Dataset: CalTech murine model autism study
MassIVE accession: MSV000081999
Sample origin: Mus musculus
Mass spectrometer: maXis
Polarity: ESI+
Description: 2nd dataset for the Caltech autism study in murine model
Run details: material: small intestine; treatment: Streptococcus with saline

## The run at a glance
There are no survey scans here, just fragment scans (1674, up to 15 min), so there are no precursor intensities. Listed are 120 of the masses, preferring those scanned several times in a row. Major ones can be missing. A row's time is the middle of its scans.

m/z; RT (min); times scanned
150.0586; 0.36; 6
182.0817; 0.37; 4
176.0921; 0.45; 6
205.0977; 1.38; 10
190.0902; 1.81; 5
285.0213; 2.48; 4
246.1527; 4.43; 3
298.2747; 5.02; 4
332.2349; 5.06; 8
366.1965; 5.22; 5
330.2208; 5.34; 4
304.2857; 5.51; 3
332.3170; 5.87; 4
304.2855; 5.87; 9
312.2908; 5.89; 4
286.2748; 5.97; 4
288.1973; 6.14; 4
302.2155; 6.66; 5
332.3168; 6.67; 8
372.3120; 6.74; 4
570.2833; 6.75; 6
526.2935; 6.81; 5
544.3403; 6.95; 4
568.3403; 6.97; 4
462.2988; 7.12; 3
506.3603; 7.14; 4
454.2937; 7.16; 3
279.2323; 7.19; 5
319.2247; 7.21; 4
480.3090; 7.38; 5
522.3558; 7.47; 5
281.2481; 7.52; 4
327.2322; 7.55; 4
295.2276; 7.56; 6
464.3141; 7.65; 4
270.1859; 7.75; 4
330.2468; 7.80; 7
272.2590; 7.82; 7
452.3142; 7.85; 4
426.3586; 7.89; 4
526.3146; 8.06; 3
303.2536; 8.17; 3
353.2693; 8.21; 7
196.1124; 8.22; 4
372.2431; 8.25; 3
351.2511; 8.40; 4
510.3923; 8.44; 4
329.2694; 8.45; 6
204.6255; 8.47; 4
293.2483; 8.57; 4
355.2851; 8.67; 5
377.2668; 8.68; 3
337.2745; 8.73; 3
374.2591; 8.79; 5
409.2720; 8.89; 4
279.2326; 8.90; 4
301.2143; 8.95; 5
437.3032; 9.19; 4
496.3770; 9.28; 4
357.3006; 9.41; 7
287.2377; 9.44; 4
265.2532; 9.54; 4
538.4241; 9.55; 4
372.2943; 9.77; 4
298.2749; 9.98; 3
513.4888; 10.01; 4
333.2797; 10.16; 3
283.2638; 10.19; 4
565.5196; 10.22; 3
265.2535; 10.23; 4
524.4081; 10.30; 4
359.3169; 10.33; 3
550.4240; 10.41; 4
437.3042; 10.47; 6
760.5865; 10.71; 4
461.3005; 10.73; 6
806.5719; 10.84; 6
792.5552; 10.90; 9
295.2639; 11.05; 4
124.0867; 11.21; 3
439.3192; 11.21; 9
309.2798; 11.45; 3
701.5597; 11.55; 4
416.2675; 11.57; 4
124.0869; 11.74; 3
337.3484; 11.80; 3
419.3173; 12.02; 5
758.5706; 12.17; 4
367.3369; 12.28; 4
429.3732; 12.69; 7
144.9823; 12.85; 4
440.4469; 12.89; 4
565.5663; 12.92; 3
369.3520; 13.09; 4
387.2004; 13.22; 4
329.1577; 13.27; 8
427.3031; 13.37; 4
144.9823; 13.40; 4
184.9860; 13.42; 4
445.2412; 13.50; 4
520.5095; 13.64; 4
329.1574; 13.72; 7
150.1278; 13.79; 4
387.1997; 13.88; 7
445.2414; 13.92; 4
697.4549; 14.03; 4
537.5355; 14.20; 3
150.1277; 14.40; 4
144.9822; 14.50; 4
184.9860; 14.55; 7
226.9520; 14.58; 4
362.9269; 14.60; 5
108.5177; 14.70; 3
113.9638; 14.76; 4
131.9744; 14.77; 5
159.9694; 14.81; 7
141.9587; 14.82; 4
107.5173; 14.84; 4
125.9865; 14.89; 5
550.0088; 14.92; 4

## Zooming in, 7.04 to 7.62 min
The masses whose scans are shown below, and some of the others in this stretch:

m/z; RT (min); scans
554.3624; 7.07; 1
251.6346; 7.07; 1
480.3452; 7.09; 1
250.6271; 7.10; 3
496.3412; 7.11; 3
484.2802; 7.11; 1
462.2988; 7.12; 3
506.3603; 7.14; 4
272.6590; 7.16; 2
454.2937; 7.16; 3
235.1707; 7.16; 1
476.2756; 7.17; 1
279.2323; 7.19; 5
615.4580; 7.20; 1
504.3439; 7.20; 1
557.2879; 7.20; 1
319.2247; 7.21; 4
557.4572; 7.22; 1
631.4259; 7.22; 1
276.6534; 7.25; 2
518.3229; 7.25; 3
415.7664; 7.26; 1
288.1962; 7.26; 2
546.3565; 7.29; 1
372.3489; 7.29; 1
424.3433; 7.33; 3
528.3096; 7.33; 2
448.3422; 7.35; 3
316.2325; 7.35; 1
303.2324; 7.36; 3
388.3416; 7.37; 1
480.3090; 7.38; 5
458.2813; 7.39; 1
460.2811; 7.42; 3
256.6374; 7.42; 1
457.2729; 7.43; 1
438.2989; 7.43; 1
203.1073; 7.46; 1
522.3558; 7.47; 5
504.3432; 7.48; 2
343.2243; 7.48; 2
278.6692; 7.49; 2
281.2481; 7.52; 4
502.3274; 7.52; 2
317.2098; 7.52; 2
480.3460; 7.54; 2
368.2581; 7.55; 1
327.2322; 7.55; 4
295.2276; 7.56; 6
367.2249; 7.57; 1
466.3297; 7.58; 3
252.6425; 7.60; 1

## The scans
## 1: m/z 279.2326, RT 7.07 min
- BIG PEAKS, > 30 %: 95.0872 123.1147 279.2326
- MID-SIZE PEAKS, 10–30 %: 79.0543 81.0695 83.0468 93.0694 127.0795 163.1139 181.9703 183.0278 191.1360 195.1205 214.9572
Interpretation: Best ion formula, uncertain: C18H31O2+. Some main peaks are unassigned, so the spectrum may be mixed.

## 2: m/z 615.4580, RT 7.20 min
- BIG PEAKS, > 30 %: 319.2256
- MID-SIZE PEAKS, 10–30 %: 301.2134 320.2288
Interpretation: Ion formula C36H64NaO6+; adduct and structure open. (p = 0.96). Class: Fatty Acyls.
Assigned peaks:
  301.2134 C18H30NaO2+

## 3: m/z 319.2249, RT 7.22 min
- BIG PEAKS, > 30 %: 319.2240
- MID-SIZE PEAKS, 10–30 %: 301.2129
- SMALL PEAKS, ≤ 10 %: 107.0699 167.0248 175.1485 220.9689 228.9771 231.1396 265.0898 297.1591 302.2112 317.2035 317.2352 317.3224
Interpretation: Best ion formula, uncertain: C18H32NaO3+. (p = 0.66).
Assigned peaks:
  107.0699 C4H11O3+
  175.1485 C13H19+
  301.2129 C18H30NaO2+ loss of H2O
  319.2240 C18H32NaO3+ precursor

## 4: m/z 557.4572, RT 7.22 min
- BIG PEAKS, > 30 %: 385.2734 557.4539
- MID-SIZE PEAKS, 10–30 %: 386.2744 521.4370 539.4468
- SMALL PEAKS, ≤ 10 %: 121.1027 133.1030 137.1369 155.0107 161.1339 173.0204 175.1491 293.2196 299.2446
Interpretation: Ion formula C36H61O4+; adduct and structure open.

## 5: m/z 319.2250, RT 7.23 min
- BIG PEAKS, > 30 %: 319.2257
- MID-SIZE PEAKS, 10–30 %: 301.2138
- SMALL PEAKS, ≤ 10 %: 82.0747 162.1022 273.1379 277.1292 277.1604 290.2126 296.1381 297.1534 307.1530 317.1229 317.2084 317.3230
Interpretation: A weak lead: FA 18:2;O, C18H32O3, [M+Na]+.

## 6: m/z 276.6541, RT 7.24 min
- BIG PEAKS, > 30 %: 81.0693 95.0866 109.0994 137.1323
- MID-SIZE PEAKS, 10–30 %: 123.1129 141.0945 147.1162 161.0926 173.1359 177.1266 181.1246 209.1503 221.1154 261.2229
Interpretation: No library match. No formula scored well.

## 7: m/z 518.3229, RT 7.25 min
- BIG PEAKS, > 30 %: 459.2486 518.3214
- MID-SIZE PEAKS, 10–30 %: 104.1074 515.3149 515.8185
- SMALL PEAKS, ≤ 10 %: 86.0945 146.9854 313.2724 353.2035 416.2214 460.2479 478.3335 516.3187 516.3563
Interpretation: A weak lead: LPC 16:0, C24H50NO7P, [M+Na]+. This scan alone may not settle the call. (p = 0.69).
Assigned peaks:
  104.1074 C5H14NO+
  313.2724 C19H37O3+
  459.2486 C21H41NaO7P+ loss of C3H9N
  518.3214 C24H50NNaO7P+ precursor

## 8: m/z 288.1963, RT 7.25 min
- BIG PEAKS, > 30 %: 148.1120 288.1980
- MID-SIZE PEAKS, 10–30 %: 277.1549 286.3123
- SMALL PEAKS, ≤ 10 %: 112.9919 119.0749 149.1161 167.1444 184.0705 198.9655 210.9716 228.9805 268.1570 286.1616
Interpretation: Best ion formula, uncertain: C18H26NO2+. (p = 0.86).
Assigned peaks:
  148.1120 C10H14N+ loss of C8H12O2
  288.1980 C18H26NO2+ precursor

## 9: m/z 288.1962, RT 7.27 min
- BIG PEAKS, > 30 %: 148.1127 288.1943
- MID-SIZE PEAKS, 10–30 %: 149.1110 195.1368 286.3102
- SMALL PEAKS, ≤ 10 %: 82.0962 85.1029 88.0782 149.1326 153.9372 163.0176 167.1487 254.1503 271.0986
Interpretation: Ion formula C18H26NO2+; adduct and structure open. (p = 0.96).
Assigned peaks:
  148.1127 C10H14N+ loss of C8H12O2
  149.1326 C11H17+ loss of C7H9NO2
  288.1943 C18H26NO2+ precursor

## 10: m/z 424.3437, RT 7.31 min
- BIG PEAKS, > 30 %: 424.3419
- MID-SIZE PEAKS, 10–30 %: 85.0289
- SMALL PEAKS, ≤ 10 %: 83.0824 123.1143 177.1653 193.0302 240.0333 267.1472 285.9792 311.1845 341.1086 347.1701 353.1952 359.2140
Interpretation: Ion formula C25H46NO4+; adduct and structure open. This scan alone may not settle the call.

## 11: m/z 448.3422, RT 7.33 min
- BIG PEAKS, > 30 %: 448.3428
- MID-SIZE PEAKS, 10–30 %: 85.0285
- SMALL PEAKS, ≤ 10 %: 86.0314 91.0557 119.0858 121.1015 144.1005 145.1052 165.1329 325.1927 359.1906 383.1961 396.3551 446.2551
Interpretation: Best ion formula, uncertain: C27H46NO4+.

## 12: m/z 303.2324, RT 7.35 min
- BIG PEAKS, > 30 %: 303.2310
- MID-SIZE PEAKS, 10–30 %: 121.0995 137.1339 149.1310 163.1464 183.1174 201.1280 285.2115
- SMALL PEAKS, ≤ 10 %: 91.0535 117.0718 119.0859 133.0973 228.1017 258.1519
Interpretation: Best ion formula, uncertain: C20H31O2+.

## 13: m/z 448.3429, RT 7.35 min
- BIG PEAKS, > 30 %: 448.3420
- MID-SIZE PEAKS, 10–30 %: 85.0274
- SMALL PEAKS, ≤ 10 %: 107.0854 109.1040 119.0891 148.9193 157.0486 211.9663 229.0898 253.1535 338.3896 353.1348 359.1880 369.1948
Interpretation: Best ion formula, uncertain: C27H46NO4+.

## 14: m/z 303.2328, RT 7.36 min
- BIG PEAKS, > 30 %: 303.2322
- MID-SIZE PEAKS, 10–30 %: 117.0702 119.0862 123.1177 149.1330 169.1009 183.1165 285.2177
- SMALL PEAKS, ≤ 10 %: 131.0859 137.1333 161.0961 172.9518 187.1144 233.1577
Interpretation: Ion formula C20H31O2+; adduct and structure open.

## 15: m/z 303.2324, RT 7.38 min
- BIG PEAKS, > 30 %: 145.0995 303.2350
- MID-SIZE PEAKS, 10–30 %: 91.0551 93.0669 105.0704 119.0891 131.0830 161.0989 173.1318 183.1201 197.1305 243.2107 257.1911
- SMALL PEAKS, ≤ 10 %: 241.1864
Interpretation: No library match. No formula scored well. Neutral losses: C2H6O to 257.1911, C2H4O2 to 243.2107. By mass alone: 173.1318 C13H17+, 105.0704 C8H9+.

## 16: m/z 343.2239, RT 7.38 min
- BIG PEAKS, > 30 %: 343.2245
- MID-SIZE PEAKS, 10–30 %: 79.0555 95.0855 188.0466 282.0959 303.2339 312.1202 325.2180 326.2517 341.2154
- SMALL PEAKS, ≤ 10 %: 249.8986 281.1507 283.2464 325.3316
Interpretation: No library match. No formula scored well. By mass alone: 95.0855 C7H11+.

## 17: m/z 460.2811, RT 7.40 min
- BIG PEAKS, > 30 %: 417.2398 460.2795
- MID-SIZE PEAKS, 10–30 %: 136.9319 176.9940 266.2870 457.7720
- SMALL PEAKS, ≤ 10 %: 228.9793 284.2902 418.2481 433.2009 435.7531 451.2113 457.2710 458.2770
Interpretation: Ion formula C21H44NNaO6P+; adduct and structure open. Another ion of the same compound would help confirm this.

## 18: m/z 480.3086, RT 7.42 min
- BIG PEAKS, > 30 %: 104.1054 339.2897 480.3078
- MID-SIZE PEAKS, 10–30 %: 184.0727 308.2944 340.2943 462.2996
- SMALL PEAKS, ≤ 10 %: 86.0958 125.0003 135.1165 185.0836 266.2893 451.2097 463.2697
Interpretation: Ion formula C23H47NO7P+; adduct and structure open. (p = 0.99). Class: Glycerophospholipids.
Assigned peaks:
  86.0958 C5H12N+
  125.0003 C2H6O4P+
  135.1165 C10H15+
  184.0727 C5H15NO4P+
  308.2944 C20H38NO+ loss of C3H9O6P
  339.2897 C21H39O3+ loss of C2H8NO4P
  462.2996 C23H45NO6P+ loss of H2O
  480.3078 C23H47NO7P+ precursor

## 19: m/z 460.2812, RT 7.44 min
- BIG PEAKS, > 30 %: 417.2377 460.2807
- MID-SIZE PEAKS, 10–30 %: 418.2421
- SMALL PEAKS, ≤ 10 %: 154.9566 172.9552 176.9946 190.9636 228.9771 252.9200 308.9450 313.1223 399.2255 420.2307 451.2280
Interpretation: Probably LPE O-16:1, C21H44NO6P, as [M+Na]+. (p = 0.74).
Assigned peaks:
  399.2255 C19H37NaO5P+ loss of C2H7NO
  417.2377 C19H39NaO6P+ loss of C2H5N
  460.2807 C21H44NNaO6P+ precursor

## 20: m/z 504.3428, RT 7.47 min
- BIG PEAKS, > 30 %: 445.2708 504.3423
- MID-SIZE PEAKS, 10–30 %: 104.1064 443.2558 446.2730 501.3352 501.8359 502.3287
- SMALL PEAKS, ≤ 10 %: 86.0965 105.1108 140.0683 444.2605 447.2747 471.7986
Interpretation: A weak lead: LPC O-16:0, C24H52NO6P, [M+Na]+. (p = 0.59).
Assigned peaks:
  86.0965 C5H12N+
  104.1064 C5H14NO+
  140.0683 C5H11NNaO2+
  445.2708 C21H43NaO6P+ loss of C3H9N
  504.3423 C24H52NNaO6P+ precursor

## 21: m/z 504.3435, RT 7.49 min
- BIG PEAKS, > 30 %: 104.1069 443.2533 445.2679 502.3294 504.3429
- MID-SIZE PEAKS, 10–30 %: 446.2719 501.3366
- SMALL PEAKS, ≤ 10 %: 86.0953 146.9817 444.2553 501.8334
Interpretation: Ion formula C24H52NNaO6P+; adduct and structure open. This scan alone may not settle the call.

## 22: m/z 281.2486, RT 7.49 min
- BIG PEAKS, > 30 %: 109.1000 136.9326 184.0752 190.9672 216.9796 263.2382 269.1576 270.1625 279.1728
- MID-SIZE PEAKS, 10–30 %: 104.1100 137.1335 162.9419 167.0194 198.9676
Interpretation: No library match. No formula scored well. Neutral losses: H2O to 263.2382.

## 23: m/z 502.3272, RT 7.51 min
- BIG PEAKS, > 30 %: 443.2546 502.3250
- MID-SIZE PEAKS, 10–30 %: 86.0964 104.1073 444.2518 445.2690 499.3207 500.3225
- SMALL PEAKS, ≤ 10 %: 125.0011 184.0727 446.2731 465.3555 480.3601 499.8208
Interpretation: Probably LPC O-16:1, C24H50NO6P, as [M+Na]+. (p = 0.74).
Assigned peaks:
  86.0964 C5H12N+
  104.1073 C5H14NO+
  443.2546 C21H41NaO6P+ loss of C3H9N
  445.2690 C21H43NaO6P+ loss of C3H7N
  502.3250 C24H50NNaO6P+ precursor

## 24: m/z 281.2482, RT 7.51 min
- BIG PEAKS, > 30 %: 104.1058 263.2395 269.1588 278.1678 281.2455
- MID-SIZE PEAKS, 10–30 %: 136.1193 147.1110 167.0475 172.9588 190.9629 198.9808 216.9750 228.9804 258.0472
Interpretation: Best ion formula, uncertain: C18H33O2+. Some main peaks are unassigned, so the spectrum may be mixed.

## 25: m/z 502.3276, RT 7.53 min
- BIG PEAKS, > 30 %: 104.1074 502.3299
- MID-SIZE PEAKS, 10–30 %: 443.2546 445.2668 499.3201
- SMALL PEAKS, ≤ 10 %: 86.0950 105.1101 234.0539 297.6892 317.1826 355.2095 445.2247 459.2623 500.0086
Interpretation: A weak lead: LPC O-16:1, C24H50NO6P, [M+Na]+.

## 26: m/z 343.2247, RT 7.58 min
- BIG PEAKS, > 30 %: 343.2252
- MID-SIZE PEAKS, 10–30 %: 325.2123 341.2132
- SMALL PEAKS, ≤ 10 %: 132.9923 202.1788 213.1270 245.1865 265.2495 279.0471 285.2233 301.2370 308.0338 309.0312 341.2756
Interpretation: Best ion formula, uncertain: C20H32NaO3+.

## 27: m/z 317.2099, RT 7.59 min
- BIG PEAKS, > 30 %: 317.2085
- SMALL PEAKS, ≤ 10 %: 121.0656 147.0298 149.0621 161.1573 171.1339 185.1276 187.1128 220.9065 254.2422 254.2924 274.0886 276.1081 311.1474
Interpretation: Ion formula C18H30NaO3+; adduct and structure open. Another ion of the same compound would help confirm this.

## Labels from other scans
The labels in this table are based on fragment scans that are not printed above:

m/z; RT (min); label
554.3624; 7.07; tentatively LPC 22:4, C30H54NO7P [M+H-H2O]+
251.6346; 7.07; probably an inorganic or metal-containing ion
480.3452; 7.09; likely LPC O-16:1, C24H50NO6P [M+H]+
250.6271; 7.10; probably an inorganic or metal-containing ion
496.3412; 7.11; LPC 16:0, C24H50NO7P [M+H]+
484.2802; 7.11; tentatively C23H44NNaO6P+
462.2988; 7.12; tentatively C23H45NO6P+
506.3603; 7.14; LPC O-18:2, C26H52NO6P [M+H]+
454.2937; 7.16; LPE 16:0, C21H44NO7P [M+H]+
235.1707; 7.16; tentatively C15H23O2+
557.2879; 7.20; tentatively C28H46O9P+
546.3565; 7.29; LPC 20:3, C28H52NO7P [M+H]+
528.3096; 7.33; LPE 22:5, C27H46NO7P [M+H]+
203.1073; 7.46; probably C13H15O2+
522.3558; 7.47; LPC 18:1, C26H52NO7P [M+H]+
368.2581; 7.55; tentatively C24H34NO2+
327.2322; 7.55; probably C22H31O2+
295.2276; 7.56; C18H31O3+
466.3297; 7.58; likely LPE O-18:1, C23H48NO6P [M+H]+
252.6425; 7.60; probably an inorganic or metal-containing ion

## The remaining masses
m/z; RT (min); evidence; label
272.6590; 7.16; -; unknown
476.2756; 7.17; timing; probably [M+Na]+ of the molecule that gives 454.2937 (LPE 16:0)
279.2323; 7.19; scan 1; tentatively C18H31O2+ (the spectrum may be mixed)
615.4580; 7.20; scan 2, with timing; probably [2M+Na]+ of the molecule that gives 319.2247 (tentatively FA 18:2;O)
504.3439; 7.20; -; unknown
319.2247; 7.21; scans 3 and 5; tentatively FA 18:2;O, C18H32O3 [M+Na]+
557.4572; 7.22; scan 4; probably C36H61O4+
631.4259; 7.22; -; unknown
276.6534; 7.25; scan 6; unknown
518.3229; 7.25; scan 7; tentatively LPC 16:0, C24H50NO7P [M+Na]+
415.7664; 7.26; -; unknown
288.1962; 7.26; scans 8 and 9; tentatively C18H26NO2+
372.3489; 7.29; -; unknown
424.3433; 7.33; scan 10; probably C25H46NO4+
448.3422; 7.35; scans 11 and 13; tentatively C27H46NO4+
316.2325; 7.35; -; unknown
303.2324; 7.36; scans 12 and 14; tentatively C20H31O2+
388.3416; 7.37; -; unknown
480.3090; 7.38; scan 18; C23H47NO7P+
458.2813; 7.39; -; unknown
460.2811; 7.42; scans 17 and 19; likely LPE O-16:1, C21H44NO6P [M+Na]+
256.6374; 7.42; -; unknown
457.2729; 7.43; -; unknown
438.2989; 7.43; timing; probably [M+H]+ of the molecule that gives 460.2811 (likely LPE O-16:1)
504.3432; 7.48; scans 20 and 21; tentatively LPC O-16:0, C24H52NO6P [M+Na]+
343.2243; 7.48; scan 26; tentatively C20H32NaO3+
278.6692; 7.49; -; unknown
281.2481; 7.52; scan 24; tentatively C18H33O2+ (the spectrum may be mixed)
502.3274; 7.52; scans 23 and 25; likely LPC O-16:1, C24H50NO6P [M+Na]+
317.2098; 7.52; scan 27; probably C18H30NaO3+
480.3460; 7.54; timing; probably [M+H]+ of the molecule that gives 502.3274 (likely LPC O-16:1)
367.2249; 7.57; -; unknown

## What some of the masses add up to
- At 7.16 min, 2 masses probably come from one molecule, LPE 16:0 (C21H44NO7P): 454.2937 [M+H]+ and 476.2756 [M+Na]+.
- At 7.21 min, 2 masses probably come from one molecule, tentatively FA 18:2;O (C18H32O3): 319.2247 [M+Na]+ and 615.4580 [2M+Na]+.
- At 7.42 min, 2 masses probably come from one molecule, likely LPE O-16:1 (C21H44NO6P): 460.2811 [M+Na]+ and 438.2989 [M+H]+.
- At 7.52 min, 2 masses probably come from one molecule, likely LPC O-16:1 (C24H50NO6P): 502.3274 [M+Na]+ and 480.3460 [M+H]+.